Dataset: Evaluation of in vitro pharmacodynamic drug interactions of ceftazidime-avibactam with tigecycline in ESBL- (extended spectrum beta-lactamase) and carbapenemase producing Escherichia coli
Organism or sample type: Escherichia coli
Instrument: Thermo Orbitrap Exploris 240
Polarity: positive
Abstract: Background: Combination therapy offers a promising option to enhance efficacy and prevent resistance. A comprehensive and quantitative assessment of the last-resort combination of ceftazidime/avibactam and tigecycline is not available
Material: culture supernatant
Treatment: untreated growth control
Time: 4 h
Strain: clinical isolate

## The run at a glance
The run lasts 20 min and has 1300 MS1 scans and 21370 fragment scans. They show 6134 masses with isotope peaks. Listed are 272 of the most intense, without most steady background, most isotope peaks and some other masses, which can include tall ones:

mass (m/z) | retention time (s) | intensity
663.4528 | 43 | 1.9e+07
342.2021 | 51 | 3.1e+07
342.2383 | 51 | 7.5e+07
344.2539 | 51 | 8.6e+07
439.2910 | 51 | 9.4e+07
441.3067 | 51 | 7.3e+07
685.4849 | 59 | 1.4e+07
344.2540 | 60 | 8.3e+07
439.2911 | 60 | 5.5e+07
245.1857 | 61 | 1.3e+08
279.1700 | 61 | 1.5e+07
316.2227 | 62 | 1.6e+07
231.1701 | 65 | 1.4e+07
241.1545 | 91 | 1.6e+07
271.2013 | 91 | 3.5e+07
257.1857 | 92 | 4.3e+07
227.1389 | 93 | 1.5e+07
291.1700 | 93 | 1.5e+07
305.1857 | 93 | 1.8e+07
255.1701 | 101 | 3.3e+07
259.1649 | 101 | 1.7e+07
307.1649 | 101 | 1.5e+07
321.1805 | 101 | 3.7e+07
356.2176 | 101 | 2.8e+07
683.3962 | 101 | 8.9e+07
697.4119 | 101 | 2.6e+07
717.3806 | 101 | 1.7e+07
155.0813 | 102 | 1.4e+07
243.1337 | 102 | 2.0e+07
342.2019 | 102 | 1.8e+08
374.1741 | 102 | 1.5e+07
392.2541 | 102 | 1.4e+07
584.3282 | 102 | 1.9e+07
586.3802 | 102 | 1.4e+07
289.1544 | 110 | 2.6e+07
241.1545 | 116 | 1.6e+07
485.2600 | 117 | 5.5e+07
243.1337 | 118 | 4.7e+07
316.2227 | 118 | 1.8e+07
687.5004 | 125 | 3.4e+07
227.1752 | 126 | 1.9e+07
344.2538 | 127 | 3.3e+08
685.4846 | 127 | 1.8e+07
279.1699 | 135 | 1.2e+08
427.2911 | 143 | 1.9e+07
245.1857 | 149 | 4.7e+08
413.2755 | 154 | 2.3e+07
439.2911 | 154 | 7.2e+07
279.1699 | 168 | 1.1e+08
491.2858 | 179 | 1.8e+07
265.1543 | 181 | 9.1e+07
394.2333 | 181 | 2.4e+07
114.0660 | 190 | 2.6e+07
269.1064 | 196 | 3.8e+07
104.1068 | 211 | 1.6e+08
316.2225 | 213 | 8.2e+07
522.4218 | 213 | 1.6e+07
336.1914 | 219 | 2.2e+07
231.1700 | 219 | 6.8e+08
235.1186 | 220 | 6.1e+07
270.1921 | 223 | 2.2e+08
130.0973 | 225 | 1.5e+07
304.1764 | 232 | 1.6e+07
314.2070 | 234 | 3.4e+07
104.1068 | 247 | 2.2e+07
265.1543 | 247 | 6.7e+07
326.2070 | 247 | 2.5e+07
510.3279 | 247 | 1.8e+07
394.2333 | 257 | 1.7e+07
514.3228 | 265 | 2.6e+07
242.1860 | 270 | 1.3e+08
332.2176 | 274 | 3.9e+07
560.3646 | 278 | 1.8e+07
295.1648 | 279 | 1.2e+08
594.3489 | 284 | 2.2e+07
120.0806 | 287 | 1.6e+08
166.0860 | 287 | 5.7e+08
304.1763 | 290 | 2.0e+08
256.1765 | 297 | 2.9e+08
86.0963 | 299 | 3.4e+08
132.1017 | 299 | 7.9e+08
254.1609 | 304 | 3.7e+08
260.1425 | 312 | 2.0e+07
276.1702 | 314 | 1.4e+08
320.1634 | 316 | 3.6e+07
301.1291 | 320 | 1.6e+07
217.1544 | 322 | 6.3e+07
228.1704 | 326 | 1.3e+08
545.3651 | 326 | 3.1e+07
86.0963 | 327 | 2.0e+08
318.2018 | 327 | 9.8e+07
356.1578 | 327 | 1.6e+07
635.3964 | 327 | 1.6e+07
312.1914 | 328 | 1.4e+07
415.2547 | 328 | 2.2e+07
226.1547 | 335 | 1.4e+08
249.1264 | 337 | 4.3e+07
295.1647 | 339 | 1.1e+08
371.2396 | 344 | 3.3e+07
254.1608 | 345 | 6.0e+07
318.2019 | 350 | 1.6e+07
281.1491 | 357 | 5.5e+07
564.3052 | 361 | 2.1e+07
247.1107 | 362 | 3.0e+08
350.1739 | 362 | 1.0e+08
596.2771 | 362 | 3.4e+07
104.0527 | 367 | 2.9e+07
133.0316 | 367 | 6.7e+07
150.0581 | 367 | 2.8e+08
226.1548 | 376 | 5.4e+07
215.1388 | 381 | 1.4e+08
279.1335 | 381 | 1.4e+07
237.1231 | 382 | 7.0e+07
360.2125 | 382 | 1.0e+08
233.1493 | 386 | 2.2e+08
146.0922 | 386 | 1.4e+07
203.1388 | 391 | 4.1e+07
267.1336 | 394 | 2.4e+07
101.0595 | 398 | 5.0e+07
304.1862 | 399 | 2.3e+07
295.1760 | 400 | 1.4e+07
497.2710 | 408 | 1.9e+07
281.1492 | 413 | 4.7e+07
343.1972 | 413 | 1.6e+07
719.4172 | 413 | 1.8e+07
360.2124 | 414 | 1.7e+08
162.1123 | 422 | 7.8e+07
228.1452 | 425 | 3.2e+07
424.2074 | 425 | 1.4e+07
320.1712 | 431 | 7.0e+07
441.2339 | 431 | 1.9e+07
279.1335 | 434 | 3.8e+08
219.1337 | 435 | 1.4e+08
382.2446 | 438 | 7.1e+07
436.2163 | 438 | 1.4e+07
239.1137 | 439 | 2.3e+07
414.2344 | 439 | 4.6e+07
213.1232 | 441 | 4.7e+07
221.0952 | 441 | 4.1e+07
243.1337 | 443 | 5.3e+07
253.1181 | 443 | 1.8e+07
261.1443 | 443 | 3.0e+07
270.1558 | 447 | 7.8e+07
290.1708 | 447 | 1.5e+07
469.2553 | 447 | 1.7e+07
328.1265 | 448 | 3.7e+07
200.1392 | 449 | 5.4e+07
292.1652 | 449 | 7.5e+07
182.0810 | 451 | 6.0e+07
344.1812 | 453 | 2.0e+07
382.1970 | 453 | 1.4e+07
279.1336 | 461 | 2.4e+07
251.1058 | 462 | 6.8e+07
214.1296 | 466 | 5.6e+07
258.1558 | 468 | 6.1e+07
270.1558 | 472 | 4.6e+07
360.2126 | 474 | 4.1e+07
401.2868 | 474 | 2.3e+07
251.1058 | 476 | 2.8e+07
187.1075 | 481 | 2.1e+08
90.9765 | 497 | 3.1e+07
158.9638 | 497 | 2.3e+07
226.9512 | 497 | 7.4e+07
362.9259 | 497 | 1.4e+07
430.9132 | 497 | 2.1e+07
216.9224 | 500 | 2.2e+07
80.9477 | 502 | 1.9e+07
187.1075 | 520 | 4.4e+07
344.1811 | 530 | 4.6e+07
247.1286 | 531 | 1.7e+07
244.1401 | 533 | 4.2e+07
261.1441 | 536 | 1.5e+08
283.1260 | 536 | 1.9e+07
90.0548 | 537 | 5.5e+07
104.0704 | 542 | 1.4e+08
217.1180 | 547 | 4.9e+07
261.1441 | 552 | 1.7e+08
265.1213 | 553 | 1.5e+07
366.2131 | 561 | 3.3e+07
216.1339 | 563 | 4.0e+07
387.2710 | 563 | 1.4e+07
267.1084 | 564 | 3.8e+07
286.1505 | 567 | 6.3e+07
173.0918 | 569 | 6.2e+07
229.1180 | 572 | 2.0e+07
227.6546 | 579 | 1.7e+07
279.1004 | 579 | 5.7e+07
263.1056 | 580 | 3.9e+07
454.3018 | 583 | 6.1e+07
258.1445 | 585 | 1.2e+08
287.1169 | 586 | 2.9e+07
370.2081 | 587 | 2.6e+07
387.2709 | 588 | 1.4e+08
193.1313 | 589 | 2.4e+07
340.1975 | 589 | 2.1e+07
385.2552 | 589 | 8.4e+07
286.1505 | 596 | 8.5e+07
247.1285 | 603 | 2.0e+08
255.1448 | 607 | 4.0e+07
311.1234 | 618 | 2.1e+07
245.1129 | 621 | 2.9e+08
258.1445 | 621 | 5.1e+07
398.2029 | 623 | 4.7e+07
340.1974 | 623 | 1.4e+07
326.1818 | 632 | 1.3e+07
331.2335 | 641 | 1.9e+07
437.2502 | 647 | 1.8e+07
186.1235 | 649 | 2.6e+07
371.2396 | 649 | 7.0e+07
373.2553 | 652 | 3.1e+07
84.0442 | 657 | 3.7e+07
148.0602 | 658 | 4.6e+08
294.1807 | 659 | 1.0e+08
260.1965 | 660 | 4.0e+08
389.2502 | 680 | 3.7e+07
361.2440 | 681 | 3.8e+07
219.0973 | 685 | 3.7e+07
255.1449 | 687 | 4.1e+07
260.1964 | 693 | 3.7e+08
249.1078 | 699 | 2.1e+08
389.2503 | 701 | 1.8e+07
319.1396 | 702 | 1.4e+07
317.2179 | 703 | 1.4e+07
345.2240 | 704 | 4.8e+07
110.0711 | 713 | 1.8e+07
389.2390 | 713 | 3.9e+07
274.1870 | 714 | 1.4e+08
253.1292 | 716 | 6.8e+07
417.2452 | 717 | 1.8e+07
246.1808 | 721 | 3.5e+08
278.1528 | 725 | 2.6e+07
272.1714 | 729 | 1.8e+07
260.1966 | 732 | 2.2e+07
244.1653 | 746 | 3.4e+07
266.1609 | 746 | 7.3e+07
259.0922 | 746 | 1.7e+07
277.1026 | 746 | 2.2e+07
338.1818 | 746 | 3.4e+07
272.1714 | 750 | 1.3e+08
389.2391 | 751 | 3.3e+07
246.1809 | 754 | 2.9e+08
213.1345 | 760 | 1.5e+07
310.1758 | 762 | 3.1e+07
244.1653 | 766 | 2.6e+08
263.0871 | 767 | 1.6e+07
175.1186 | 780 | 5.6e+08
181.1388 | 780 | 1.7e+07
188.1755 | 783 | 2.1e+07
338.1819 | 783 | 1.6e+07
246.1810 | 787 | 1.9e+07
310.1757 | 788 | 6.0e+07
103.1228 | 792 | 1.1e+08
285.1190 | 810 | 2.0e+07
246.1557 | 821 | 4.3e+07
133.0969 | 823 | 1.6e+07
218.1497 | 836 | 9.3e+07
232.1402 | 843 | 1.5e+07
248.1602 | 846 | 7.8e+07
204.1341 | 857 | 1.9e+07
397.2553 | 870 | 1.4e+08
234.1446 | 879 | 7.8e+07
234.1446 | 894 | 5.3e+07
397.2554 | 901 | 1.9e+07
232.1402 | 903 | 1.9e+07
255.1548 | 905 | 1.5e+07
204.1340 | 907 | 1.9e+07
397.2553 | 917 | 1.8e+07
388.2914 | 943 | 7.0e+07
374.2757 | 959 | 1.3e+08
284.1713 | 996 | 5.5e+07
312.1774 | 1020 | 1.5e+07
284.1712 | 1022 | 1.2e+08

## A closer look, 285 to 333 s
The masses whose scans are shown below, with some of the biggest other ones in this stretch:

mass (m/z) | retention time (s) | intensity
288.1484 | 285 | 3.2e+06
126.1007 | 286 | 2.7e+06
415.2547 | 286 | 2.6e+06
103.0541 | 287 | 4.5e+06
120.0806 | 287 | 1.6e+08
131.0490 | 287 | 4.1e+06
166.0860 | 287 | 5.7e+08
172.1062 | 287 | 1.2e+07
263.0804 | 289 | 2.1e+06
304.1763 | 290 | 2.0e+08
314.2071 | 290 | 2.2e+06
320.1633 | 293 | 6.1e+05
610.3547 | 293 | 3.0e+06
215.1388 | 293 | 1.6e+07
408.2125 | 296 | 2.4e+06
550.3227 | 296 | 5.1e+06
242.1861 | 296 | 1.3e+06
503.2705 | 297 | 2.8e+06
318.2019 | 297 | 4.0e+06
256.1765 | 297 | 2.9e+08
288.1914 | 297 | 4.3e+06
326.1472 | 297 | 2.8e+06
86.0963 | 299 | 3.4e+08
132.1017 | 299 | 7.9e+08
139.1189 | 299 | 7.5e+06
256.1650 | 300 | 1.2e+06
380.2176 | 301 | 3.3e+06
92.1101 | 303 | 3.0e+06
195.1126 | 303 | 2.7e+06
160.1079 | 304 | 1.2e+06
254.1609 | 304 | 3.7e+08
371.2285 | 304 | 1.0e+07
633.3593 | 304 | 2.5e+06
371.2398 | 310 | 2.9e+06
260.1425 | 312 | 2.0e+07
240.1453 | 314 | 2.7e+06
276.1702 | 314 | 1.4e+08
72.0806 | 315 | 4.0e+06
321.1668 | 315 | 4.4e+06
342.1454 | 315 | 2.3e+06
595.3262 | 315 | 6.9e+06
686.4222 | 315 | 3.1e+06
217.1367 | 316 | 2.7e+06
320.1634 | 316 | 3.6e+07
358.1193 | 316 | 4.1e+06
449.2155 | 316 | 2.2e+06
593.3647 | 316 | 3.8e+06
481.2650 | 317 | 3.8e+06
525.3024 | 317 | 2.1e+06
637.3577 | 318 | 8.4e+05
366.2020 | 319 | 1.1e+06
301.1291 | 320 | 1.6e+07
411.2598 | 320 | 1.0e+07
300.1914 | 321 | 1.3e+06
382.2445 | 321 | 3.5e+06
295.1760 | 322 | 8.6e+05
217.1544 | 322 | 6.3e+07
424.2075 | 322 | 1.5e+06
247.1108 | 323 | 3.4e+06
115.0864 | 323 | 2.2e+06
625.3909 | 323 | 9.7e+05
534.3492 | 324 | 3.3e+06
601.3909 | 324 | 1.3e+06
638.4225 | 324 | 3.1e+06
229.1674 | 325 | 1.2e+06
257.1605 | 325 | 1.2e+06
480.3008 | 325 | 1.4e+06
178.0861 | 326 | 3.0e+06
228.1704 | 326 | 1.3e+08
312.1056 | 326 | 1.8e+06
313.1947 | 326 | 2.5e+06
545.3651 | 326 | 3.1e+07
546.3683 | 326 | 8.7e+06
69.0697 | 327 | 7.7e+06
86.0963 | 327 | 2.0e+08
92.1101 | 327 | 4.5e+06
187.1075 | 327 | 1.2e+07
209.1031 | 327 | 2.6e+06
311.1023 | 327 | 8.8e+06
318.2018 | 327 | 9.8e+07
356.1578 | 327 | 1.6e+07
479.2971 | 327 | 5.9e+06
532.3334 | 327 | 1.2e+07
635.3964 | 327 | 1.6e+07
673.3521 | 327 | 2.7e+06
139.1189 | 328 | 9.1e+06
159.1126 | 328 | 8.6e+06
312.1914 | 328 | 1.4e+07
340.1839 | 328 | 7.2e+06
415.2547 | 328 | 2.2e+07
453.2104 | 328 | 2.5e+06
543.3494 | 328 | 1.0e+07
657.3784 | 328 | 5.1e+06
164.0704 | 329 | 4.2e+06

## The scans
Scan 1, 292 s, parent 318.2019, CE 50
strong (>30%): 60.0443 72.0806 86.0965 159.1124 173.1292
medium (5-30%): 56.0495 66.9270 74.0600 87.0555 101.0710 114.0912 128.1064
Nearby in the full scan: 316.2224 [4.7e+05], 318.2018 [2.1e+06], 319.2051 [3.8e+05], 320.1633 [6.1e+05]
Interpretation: Likely formula C14H27N3O5 ([M+H]+, ion C14H28N3O5+). Estimated probability 1.00. Likely class: Carboxylic acids and derivatives.
Fragment ions:
  m/z 56.0495 C3H6N+
  m/z 60.0443 C2H6NO+
  m/z 72.0806 C4H10N+
  m/z 74.0600 C3H8NO+
  m/z 86.0965 C5H12N+
  m/z 87.0555 C3H7N2O+
  m/z 101.0710 C4H9N2O+
  m/z 114.0912 C6H12NO+
  m/z 128.1064 C7H14NO+
  m/z 159.1124 C7H15N2O2+
  m/z 173.1292 C8H17N2O2+
Possible structures for C14H27N3O5 [M+H]+ (probability):
  0.12 Ser-Val-Leu, CC(C)CC(NC(=O)C(NC(=O)C(N)CO)C(C)C)C(=O)O
  0.06 Ser-Leu-Val, CC(C)CC(NC(=O)C(N)CO)C(=O)NC(C(=O)O)C(C)C
  0.04 Ser-Val-Ile, CCC(C)C(NC(=O)C(NC(=O)C(N)CO)C(C)C)C(=O)O
  0.78 something else

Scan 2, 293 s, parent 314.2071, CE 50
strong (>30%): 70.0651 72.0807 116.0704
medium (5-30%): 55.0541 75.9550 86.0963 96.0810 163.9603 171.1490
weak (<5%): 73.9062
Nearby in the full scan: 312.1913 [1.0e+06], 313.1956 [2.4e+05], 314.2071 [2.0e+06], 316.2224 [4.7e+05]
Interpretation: Likely formula C15H27N3O4 ([M+H]+, ion C15H28N3O4+). Estimated probability 0.99. Likely class: Carboxylic acids and derivatives.
Fragment ions:
  m/z 55.0541 C4H7+
  m/z 70.0651 C4H8N+
  m/z 72.0807 C4H10N+
  m/z 86.0963 C5H12N+
  m/z 96.0810 C6H10N+
  m/z 116.0704 C5H10NO2+
  m/z 171.1490 C9H19N2O+
Possible structures for C15H27N3O4 [M+H]+ (probability):
  0.45 Val-Val-Pro, CC(C)C(N)C(=O)NC(C(=O)N1CCCC1C(=O)O)C(C)C
  0.55 something else

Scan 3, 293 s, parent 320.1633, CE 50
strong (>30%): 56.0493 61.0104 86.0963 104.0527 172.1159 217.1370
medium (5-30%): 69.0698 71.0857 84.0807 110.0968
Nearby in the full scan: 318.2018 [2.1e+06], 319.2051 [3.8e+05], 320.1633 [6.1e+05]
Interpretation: Likely formula C13H25N3O4S ([M+H]+, ion C13H26N3O4S+). Estimated probability 0.99. Likely class: Carboxylic acids and derivatives.
Fragment ions:
  m/z 56.0493 C3H6N+
  m/z 61.0104 C2H5S+
  m/z 69.0698 C5H9+
  m/z 71.0857 C5H11+
  m/z 84.0807 C5H10N+
  m/z 86.0963 C5H12N+
  m/z 104.0527 C4H10NS+
  m/z 110.0968 C7H12N+
  m/z 172.1159 C9H18NS+
  m/z 217.1370 C10H21N2OS+
Possible structures for C13H25N3O4S [M+H]+ (probability):
  0.35 Met-Ile-Gly, CCC(C)C(NC(=O)C(N)CCSC)C(=O)NCC(=O)O
  0.08 Met-Leu-Gly, CSCCC(N)C(=O)NC(CC(C)C)C(=O)NCC(=O)O
  0.57 something else

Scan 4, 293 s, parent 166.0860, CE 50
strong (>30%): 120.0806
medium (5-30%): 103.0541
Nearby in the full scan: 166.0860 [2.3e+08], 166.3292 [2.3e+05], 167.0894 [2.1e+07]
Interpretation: [M+H]+ of Phenylalanine (C9H11NO2); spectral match. NC(Cc1ccccc1)C(=O)O No standard was run, so an isomer is possible. Belongs to Carboxylic acids and derivatives.
Fragment ions:
  m/z 103.0541 C8H7+
  m/z 120.0806 C8H10N+

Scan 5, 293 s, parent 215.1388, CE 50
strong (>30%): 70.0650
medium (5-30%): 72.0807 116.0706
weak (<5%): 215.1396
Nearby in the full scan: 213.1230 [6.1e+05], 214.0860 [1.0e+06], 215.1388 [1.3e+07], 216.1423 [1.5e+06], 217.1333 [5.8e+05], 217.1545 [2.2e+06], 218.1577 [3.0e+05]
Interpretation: [M+H]+, C10H18N2O3, CC(C)C(NC(=O)C1CCCN1)C(=O)O, H-Pro-Val-OH [level 2] Isomers are not excluded. (Carboxylic acids and derivatives).
Fragment ions:
  m/z 70.0650 C4H8N+ pyrrolinium (proline/pyrrolidine immonium)
  m/z 72.0807 C4H10N+ valine immonium
  m/z 116.0706 C5H10NO2+ (piece *NC(C(=O)O)C(C)C)
  m/z 215.1396 precursor

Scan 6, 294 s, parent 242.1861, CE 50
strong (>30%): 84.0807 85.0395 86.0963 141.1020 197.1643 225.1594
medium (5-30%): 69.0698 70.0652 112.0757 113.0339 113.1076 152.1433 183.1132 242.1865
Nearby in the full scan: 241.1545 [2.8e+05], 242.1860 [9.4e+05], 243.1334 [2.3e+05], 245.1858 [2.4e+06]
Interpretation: Likely formula C12H23N3O2 ([M+H]+, ion C12H24N3O2+). Estimated probability 0.74.
Fragment ions:
  m/z 69.0698 C5H9+
  m/z 70.0652 C4H8N+
  m/z 84.0807 C5H10N+
  m/z 85.0395 C3H5N2O+
  m/z 86.0963 C5H12N+
  m/z 112.0757 C6H10NO+
  m/z 113.0339 C4H5N2O2+
  m/z 113.1076 C6H13N2+
  m/z 141.1020 C7H13N2O+
  m/z 152.1433 C10H18N+
  m/z 183.1132 C9H15N2O2+
  m/z 197.1643 C11H21N2O+
  m/z 225.1594 C12H21N2O2+
  m/z 242.1865 precursor
Possible structures for C12H23N3O2 [M+H]+ (probability):
  0.34 3-(4-aminobutyl)-6-(2-methylpropyl)piperazine-2,5-dione, CC(C)CC1NC(=O)C(CCCCN)NC1=O
  0.12 3-(4-aminobutyl)-6-[(2S)-butan-2-yl]piperazine-2,5-dione, CCC(C)C1NC(=O)C(CCCCN)NC1=O (in silico)
  0.54 something else

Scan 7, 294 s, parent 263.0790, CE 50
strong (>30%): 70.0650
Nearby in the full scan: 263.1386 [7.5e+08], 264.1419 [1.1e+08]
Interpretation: Composition C11H16KN2O3+; not identified further. This ion alone may not settle the call. Estimated probability 0.97.
Fragment ions:
  m/z 70.0650 C4H8N+

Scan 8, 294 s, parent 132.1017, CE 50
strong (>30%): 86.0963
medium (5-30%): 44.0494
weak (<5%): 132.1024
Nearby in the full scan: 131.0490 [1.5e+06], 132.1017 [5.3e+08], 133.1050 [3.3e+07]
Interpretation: Composition C6H14NO2+; not identified further. Estimated probability 1.00. Likely class: Carboxylic acids and derivatives.
Fragment ions:
  m/z 44.0494 C2H6N+
  m/z 86.0963 C5H12N+
  m/z 132.1024 precursor

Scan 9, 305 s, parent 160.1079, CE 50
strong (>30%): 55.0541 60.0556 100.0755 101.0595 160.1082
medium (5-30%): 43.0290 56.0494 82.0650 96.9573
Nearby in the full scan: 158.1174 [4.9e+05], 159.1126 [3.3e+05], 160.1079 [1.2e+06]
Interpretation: Likely formula C6H13N3O2 ([M+H]+, ion C6H14N3O2+). Estimated probability 0.98.
Fragment ions:
  m/z 55.0541 C4H7+
  m/z 56.0494 C3H6N+
  m/z 82.0650 C5H8N+
  m/z 100.0755 C5H10NO+
  m/z 101.0595 C5H9O2+
  m/z 160.1082 precursor
Possible structures for C6H13N3O2 [M+H]+ (probability):
  0.31 delta-guanidinovaleric acid, N=C(N)NCCCCC(=O)O
  0.69 something else

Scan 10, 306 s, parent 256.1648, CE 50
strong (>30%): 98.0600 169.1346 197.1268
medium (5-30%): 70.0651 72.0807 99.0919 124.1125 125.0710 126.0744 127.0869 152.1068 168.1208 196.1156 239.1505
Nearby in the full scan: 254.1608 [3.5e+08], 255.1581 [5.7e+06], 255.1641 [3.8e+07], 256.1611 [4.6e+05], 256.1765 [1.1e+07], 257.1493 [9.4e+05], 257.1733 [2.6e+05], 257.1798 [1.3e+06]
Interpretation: Composition C12H22N3O3+; not identified further. This scan alone may not settle the call. The spectrum may be mixed.

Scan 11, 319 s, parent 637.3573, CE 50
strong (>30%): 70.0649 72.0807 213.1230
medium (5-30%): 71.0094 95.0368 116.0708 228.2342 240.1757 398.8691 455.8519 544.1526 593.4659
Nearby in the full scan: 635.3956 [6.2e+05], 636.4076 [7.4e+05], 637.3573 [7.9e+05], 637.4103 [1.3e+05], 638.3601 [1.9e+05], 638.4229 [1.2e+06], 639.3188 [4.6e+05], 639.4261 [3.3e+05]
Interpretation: By mass alone: 116.0708 C5H10NO2+, 72.0807 C4H10N+, 70.0649 C4H8N+. Commonly read as 70.0649 (proline immonium), though other structures fit. No formula scored well. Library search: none.

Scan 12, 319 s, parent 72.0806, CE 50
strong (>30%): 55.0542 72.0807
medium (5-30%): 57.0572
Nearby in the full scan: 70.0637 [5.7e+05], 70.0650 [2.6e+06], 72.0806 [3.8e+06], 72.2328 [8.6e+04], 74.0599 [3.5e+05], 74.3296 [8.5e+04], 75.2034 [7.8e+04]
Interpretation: Composition C4H10N+; not identified further. May be an in-source fragment. Estimated probability 1.00.
Fragment ions:
  m/z 55.0542 C4H7+
  m/z 72.0807 precursor

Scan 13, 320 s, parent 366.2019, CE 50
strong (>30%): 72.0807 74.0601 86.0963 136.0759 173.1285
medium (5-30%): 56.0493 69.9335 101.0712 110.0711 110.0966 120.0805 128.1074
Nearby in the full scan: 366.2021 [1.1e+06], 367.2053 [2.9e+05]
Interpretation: Tentatively Thr-Val-Phe, CC(C)C(NC(=O)C(N)C(C)O)C(=O)NC(Cc1ccccc1)C(=O)O or a related isomer (C18H27N3O5, [M+H]+). Estimated probability 0.52.
Fragment ions:
  m/z 56.0493 C3H6N+
  m/z 72.0807 C4H10N+
  m/z 74.0601 C3H8NO+
  m/z 86.0963 C5H12N+
  m/z 101.0712 C4H9N2O+
  m/z 110.0711 C5H8N3+
  m/z 110.0966 C7H12N+
  m/z 120.0805 C8H10N+
  m/z 128.1074 C7H14NO+
  m/z 136.0759 C8H10NO+
  m/z 173.1285 C8H17N2O2+
Possible structures for C18H27N3O5 [M+H]+ (probability):
  0.21 Thr-Val-Phe, CC(C)C(NC(=O)C(N)C(C)O)C(=O)NC(Cc1ccccc1)C(=O)O
  0.79 something else

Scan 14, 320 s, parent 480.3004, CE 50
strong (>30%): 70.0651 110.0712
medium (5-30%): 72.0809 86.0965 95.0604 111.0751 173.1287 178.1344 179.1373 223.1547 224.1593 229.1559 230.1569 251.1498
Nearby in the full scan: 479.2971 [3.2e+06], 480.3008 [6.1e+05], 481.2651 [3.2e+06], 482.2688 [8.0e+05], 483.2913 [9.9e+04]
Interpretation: Likely formula C23H38N6O5 ([M+H]+, ion C23H39N6O5+). Estimated probability 0.93. Likely class: Polypeptides. What was isolated is the M+1 isotope of that ion.

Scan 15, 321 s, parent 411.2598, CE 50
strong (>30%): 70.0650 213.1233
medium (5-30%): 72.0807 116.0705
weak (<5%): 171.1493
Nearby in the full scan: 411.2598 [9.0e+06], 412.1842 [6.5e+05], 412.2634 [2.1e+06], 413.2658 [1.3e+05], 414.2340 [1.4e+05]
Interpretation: Tentatively CC(C)C(N)C(=O)NC(C(=O)N1CCCC1C(=O)N1CCCC1C(=O)O)C(C)C or a related isomer (C20H34N4O5, [M+H]+). Estimated probability 0.56. Likely class: Polypeptides.
Fragment ions:
  m/z 70.0650 C4H8N+
  m/z 72.0807 C4H10N+
  m/z 116.0705 C5H10NO2+
  m/z 213.1233 C10H17N2O3+

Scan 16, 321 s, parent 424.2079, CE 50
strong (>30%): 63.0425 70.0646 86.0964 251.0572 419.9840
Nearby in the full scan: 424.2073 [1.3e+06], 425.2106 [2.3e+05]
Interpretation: Tentative composition C20H30N3O7+. This scan alone may not settle the call. Estimated probability 0.81.
Fragment ions:
  m/z 70.0646 C4H8N+
  m/z 86.0964 C5H12N+

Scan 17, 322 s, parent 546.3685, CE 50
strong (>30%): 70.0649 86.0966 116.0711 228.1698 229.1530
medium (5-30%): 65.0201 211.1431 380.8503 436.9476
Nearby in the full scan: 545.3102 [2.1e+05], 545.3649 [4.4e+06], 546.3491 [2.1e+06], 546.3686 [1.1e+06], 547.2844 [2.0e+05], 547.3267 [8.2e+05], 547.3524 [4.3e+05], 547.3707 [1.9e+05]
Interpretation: By mass alone: 86.0966 C5H12N+, 70.0649 C4H8N+. Commonly read as 86.0966 (leucine or isoleucine immonium), 70.0649 (proline immonium), though other structures fit. No formula scored well. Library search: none. The spectrum may be mixed.

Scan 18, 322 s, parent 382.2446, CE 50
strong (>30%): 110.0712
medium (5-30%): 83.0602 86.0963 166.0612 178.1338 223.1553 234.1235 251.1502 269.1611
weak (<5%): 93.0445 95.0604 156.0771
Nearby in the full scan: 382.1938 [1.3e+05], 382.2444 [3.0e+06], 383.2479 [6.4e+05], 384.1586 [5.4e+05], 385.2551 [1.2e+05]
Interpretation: Likely formula C18H31N5O4 ([M+H]+, ion C18H32N5O4+). Estimated probability 1.00. Likely class: Polypeptides.
Fragment ions:
  m/z 83.0602 C4H7N2+
  m/z 86.0963 C5H12N+
  m/z 93.0445 C5H5N2+
  m/z 95.0604 C5H7N2+
  m/z 110.0712 C5H8N3+
  m/z 166.0612 C7H8N3O2+
  m/z 178.1338 C10H16N3+
  m/z 223.1553 C11H19N4O+
  m/z 234.1235 C12H16N3O2+
  m/z 251.1502 C12H19N4O2+
  m/z 269.1611 C12H21N4O3+
Possible structures for C18H31N5O4 [M+H]+ (probability):
  0.15 CC(C)CC(N)C(=O)NC(Cc1cnc[nH]1)C(=O)NC(CC(C)C)C(=O)O
  0.09 CCC(C)C(NC(=O)C(Cc1cnc[nH]1)NC(=O)C(N)CC(C)C)C(=O)O
  0.05 CCC(C)C(N)C(=O)NC(Cc1cnc[nH]1)C(=O)NC(CC(C)C)C(=O)O
  0.04 CCC(C)C(N)C(=O)NC(Cc1cnc[nH]1)C(=O)NC(C(=O)O)C(C)CC
  0.67 something else

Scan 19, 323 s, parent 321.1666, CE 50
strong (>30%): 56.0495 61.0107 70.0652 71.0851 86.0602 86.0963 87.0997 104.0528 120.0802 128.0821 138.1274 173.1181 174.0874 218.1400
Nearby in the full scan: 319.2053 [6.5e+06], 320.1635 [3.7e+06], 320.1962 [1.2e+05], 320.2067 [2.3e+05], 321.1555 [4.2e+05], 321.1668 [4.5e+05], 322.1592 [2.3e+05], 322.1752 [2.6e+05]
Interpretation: Likely formula C13H25N3O4S ([M+H]+, ion C13H26N3O4S+). Estimated probability 0.91. Likely class: Carboxylic acids and derivatives. What was isolated is the M+1 isotope of that ion. The spectrum may be mixed.

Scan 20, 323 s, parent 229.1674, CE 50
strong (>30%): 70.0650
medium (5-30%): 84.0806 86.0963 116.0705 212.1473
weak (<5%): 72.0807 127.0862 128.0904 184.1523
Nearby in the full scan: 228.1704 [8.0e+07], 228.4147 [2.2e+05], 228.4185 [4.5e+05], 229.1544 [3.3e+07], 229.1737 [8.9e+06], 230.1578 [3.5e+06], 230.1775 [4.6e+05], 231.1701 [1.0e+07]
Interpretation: By mass alone: 116.0705 C5H10NO2+, 86.0963 C5H12N+, 84.0806 C5H10N+, 70.0650 C4H8N+. Commonly read as 86.0963 (leucine or isoleucine immonium), 70.0650 (proline immonium), though other structures fit. No formula scored well. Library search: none. The spectrum may be mixed.

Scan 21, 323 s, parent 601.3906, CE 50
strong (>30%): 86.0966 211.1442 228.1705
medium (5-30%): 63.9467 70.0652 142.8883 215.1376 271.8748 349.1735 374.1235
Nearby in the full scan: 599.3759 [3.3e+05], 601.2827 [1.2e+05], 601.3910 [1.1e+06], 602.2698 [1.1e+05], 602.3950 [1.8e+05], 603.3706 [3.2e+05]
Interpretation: By mass alone: 86.0966 C5H12N+, 70.0652 C4H8N+. Commonly read as 86.0966 (leucine or isoleucine immonium), 70.0652 (proline immonium), though other structures fit. No formula scored well. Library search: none.

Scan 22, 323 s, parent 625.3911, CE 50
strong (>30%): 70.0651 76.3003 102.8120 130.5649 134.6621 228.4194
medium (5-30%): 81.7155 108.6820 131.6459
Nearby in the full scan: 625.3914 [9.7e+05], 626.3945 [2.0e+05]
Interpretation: Tentative composition C28H54N6NaO8+. This ion alone may not settle the call. Much of the strong signal is not assigned to this ion.

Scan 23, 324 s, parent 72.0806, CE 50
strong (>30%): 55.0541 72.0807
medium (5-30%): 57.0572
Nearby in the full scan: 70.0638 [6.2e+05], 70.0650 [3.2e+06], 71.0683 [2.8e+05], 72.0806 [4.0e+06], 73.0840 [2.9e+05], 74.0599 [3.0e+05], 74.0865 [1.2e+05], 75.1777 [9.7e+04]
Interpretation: Composition C4H10N+; not identified further. May be an in-source fragment. Estimated probability 1.00.
Fragment ions:
  m/z 55.0541 C4H7+
  m/z 72.0807 precursor

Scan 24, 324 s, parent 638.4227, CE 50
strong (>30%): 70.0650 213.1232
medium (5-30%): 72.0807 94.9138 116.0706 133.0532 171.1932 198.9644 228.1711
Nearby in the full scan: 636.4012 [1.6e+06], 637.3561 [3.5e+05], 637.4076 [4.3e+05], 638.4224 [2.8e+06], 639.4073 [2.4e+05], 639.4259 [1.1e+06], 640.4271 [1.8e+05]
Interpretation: Composition C31H56N7O7+; not identified further. Estimated probability 0.92. Likely class: Polypeptides.
Fragment ions:
  m/z 70.0650 C4H8N+
  m/z 72.0807 C4H10N+
  m/z 116.0706 C5H10NO2+
  m/z 213.1232 C10H17N2O3+
  m/z 228.1711 C11H22N3O2+

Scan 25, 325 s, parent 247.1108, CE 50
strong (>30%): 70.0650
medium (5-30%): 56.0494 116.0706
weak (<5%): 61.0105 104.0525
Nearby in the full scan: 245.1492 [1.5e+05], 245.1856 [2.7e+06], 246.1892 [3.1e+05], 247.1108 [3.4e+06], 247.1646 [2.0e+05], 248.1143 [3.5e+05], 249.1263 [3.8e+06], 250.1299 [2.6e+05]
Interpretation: Likely Methionylproline, CSCCC(N)C(=O)N1CCCC1C(=O)O or a close isomer (C10H18N2O3S, [M+H]+). Estimated probability 0.73. Likely class: Carboxylic acids and derivatives.
Fragment ions:
  m/z 56.0494 C3H6N+
  m/z 61.0105 C2H5S+
  m/z 70.0650 C4H8N+
  m/z 104.0525 C4H10NS+
  m/z 116.0706 C5H10NO2+

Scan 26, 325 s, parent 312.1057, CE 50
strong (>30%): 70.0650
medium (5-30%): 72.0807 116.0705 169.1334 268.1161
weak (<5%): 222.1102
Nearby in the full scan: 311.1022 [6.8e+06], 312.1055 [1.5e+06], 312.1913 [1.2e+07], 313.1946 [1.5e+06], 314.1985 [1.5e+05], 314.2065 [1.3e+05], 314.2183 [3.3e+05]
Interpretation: Composition C17H15N2O4+; not identified further. What was isolated is the M+1 isotope of that ion. Estimated probability 0.97. The spectrum may be mixed.

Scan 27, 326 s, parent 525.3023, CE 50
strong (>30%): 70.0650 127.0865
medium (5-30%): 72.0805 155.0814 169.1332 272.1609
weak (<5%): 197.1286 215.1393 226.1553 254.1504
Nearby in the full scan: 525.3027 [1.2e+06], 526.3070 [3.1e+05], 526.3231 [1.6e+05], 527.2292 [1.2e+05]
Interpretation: Tentative composition C24H41N6O7+. Estimated probability 0.72.
Fragment ions:
  m/z 70.0650 C4H8N+
  m/z 72.0805 C4H10N+
  m/z 127.0865 C6H11N2O+
  m/z 155.0814 C7H11N2O2+
  m/z 169.1332 C9H17N2O+
  m/z 215.1393 C10H19N2O3+
  m/z 254.1504 C12H20N3O3+
  m/z 272.1609 C12H22N3O4+

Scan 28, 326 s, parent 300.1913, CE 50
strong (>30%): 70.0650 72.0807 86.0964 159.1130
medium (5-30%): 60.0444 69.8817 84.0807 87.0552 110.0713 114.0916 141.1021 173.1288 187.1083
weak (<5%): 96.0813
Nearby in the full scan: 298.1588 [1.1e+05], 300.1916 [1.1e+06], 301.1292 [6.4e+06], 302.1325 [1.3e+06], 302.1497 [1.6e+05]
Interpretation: Tentative composition C14H26N3O4+. Estimated probability 0.79.
Fragment ions:
  m/z 60.0444 C2H6NO+
  m/z 70.0650 C4H8N+
  m/z 72.0807 C4H10N+
  m/z 84.0807 C5H10N+
  m/z 86.0964 C5H12N+
  m/z 87.0552 C3H7N2O+
  m/z 96.0813 C6H10N+
  m/z 110.0713 C5H8N3+
  m/z 114.0916 C6H12NO+
  m/z 141.1021 C7H13N2O+
  m/z 159.1130 C7H15N2O2+
  m/z 173.1288 C8H17N2O2+
  m/z 187.1083 C8H15N2O3+

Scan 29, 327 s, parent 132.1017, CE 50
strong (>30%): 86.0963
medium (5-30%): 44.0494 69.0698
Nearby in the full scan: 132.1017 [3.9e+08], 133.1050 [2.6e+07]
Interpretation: Likely Leucine, CC(C)CC(N)C(=O)O or a close isomer (C6H13NO2, [M+H]+). Estimated probability 0.78. Likely class: Carboxylic acids and derivatives.
Fragment ions:
  m/z 44.0494 C2H6N+
  m/z 69.0698 C5H9+
  m/z 86.0963 C5H12N+
Possible structures for C6H13NO2 [M+H]+ (probability):
  0.41 Leucine, CC(C)CC(N)C(=O)O
  0.59 something else

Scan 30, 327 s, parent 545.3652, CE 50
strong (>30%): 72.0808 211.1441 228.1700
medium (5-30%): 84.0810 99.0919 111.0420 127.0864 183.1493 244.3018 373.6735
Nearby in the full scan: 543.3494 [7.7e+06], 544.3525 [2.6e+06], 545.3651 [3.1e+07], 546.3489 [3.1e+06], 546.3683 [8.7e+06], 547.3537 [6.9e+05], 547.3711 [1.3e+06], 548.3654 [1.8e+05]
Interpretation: By mass alone: 127.0864 C6H11N2O+, 99.0919 C5H11N2+, 84.0810 C5H10N+, 72.0808 C4H10N+. Commonly read as 84.0810 (lysine or pipecolate immonium), though other structures fit. Candidate ion formulas, none certain: C25H49N6O7+ 0.14. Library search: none.

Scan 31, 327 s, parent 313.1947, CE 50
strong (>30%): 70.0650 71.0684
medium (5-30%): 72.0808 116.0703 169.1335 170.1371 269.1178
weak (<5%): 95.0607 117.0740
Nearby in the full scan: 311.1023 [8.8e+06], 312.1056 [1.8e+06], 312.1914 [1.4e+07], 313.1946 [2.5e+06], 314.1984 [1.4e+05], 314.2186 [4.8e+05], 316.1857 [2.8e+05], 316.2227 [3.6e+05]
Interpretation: Tentatively Pro-Val-Pro, CC(C)C(NC(=O)C1CCCN1)C(=O)N1CCCC1C(=O)O or a related isomer (C15H25N3O4, [M+H]+). Estimated probability 0.59. Likely class: Carboxylic acids and derivatives. What was isolated is the M+1 isotope of that ion.

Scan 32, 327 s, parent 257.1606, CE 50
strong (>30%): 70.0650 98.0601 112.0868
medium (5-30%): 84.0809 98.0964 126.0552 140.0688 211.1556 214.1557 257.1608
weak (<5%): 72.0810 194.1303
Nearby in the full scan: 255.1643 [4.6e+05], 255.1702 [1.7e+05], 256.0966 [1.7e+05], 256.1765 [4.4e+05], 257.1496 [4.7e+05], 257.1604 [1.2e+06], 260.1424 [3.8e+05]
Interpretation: Likely formula C11H20N4O3 ([M+H]+, ion C11H21N4O3+). Estimated probability 0.82. Likely class: Carboxylic acids and derivatives.
Fragment ions:
  m/z 70.0650 C4H8N+
  m/z 84.0809 C5H10N+
  m/z 98.0601 C5H8NO+
  m/z 98.0964 C6H12N+
  m/z 112.0868 C5H10N3+
  m/z 126.0552 C6H8NO2+
  m/z 211.1556 C10H19N4O+
  m/z 214.1557 C10H20N3O2+
  m/z 257.1608 precursor

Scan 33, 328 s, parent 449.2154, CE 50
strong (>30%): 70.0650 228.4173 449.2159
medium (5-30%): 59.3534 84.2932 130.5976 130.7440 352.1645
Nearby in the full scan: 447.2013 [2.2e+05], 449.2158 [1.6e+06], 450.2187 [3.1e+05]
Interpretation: Comes out with scan 15, and the two masses fit one molecule, C20H34N4O5, as [M+H]+ there and [M+K]+ here. That would make the ion C20H34KN4O5+.

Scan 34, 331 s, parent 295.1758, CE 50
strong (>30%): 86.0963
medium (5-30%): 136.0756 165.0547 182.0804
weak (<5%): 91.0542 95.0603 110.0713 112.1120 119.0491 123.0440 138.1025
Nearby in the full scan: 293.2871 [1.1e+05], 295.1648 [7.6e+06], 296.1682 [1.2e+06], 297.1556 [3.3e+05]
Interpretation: Tentative composition C14H23N4O3+. This ion alone may not settle the call. Estimated probability 0.68. The spectrum may be mixed.
Fragment ions:
  m/z 86.0963 C5H12N+
  m/z 110.0713 C5H8N3+
  m/z 136.0756 C8H10NO+
  m/z 165.0547 C9H9O3+
  m/z 182.0804 C9H12NO3+

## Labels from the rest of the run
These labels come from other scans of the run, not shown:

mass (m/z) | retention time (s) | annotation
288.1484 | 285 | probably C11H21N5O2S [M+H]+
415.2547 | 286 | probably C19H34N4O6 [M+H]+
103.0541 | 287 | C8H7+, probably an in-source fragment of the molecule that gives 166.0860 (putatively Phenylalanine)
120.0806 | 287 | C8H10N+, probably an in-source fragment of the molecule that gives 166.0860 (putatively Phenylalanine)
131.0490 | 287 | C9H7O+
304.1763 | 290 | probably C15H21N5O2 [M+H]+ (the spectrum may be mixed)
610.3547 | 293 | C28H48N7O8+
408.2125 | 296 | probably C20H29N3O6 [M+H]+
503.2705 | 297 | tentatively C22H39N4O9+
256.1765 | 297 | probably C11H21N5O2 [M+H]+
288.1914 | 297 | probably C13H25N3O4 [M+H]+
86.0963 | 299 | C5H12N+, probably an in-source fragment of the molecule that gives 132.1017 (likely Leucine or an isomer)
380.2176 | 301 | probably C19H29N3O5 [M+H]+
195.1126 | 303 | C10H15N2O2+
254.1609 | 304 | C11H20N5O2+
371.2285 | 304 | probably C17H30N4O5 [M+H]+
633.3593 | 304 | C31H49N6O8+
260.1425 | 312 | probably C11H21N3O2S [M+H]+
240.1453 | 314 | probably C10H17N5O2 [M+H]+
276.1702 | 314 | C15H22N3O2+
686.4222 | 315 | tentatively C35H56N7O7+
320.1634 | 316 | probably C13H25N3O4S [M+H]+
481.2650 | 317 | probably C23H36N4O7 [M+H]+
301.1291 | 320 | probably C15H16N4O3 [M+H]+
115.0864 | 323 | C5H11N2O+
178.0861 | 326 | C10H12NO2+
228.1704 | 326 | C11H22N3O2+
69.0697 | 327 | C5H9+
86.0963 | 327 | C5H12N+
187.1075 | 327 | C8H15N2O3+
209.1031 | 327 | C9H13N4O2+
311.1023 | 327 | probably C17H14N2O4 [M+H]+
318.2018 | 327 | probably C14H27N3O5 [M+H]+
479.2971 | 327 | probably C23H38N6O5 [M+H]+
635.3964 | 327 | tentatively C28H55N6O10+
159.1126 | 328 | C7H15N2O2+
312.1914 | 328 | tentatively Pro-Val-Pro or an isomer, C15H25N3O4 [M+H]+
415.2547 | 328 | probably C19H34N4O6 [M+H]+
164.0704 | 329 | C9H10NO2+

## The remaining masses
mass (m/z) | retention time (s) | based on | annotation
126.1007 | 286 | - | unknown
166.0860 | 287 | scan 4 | putatively Phenylalanine, C9H11NO2 [M+H]+
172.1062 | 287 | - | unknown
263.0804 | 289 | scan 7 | probably C11H16KN2O3+
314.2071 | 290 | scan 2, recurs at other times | probably C15H27N3O4 [M+H]+ (perhaps background, or a peak's tail)
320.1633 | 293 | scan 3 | probably C13H25N3O4S [M+H]+
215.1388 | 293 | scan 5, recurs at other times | putatively H-Pro-Val-OH, C10H18N2O3 [M+H]+ (perhaps background, or a peak's tail)
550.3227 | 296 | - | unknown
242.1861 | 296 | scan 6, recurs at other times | probably C12H23N3O2 [M+H]+ (perhaps background, or a peak's tail)
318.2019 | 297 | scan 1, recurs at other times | probably C14H27N3O5 [M+H]+ (perhaps background, or a peak's tail)
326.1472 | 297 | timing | probably [M+K]+ of the molecule that gives 288.1914 (C13H25N3O4)
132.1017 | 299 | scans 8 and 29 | likely Leucine or an isomer, C6H13NO2 [M+H]+
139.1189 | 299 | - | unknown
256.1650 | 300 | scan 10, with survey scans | probably an isotope peak of 254.1609, and not the ion that its scan alone suggests
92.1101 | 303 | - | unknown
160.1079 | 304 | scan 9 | probably C6H13N3O2 [M+H]+
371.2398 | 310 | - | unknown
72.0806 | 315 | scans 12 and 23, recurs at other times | C4H10N+ (perhaps background, or a peak's tail)
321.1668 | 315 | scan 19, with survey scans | probably an isotope peak of 320.1634
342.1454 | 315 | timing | probably [M+Na]+ of the molecule that gives 320.1634 (C13H25N3O4S)
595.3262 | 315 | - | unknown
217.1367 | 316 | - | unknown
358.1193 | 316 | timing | probably [M+K]+ of the molecule that gives 320.1634 (C13H25N3O4S)
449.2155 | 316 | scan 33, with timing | probably [M+K]+ of the molecule that gives 411.2598 (C20H34N4O5)
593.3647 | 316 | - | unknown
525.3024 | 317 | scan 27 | tentatively C24H41N6O7+
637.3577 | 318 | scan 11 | unknown
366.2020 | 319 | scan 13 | tentatively Thr-Val-Phe or an isomer, C18H27N3O5 [M+H]+
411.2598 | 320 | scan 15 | tentatively CC(C)C(N)C(=O)NC(C(=O)N1CCCC1C(=O)N1CCCC1C(=O)O)C(C)C or an isomer, C20H34N4O5 [M+H]+
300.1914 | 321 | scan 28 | tentatively C14H26N3O4+
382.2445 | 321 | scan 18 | probably C18H31N5O4 [M+H]+
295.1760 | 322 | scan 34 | tentatively C14H23N4O3+ (the spectrum may be mixed)
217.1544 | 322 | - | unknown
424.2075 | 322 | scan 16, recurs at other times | tentatively C20H30N3O7+ (perhaps background, or a peak's tail)
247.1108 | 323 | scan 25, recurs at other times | likely Methionylproline or an isomer, C10H18N2O3S [M+H]+ (perhaps background, or a peak's tail)
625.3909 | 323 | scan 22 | tentatively C28H54N6NaO8+ (the spectrum may be mixed)
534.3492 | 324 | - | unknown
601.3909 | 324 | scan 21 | unknown
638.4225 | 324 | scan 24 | C31H56N7O7+
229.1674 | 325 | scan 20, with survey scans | probably an isotope peak of 228.1704
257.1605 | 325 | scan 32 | probably C11H20N4O3 [M+H]+
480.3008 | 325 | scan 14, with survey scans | probably an isotope peak of 479.2971
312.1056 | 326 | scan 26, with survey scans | probably an isotope peak of 311.1023
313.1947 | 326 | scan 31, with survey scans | probably an isotope peak of 312.1914
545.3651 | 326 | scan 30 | unknown
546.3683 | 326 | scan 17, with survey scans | probably an isotope peak of 545.3651
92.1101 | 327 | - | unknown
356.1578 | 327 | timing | probably [M+K]+ of the molecule that gives 318.2018 (C14H27N3O5)
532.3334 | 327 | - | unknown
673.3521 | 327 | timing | probably [2M+K]+ of the molecule that gives 318.2018 (C14H27N3O5)
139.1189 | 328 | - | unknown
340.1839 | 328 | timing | probably [M+Na]+ of the molecule that gives 318.2018 (C14H27N3O5)
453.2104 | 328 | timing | probably [M+K]+ of the molecule that gives 415.2547 (C19H34N4O6)
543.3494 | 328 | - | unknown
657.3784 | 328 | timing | probably [2M+Na]+ of the molecule that gives 318.2018 (C14H27N3O5)

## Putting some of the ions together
- At 287 s, 3 masses probably come from one molecule, putatively Phenylalanine (C9H11NO2): 166.0860 [M+H]+, 103.0541 fragment and 120.0806 fragment.
- At 297 s, 2 masses probably come from one molecule, C13H25N3O4: 288.1914 [M+H]+ and 326.1472 [M+K]+.
- At 299 s, 2 masses probably come from one molecule, likely Leucine or an isomer (C6H13NO2): 132.1017 [M+H]+ and 86.0963 fragment.
- At 316 s, 3 masses probably come from one molecule, C13H25N3O4S: 320.1634 [M+H]+, 342.1454 [M+Na]+ and 358.1193 [M+K]+.
- At 320 s, 2 masses probably come from one molecule, tentatively CC(C)C(N)C(=O)NC(C(=O)N1CCCC1C(=O)N1CCCC1C(=O)O)C(C)C or an isomer (C20H34N4O5): 411.2598 [M+H]+ and 449.2155 [M+K]+.
- At 327 s, 5 masses probably come from one molecule, C14H27N3O5: 318.2018 [M+H]+, 340.1839 [M+Na]+, 356.1578 [M+K]+, 657.3784 [2M+Na]+ and 673.3521 [2M+K]+.
- At 328 s, 2 masses probably come from one molecule, C19H34N4O6: 415.2547 [M+H]+ and 453.2104 [M+K]+.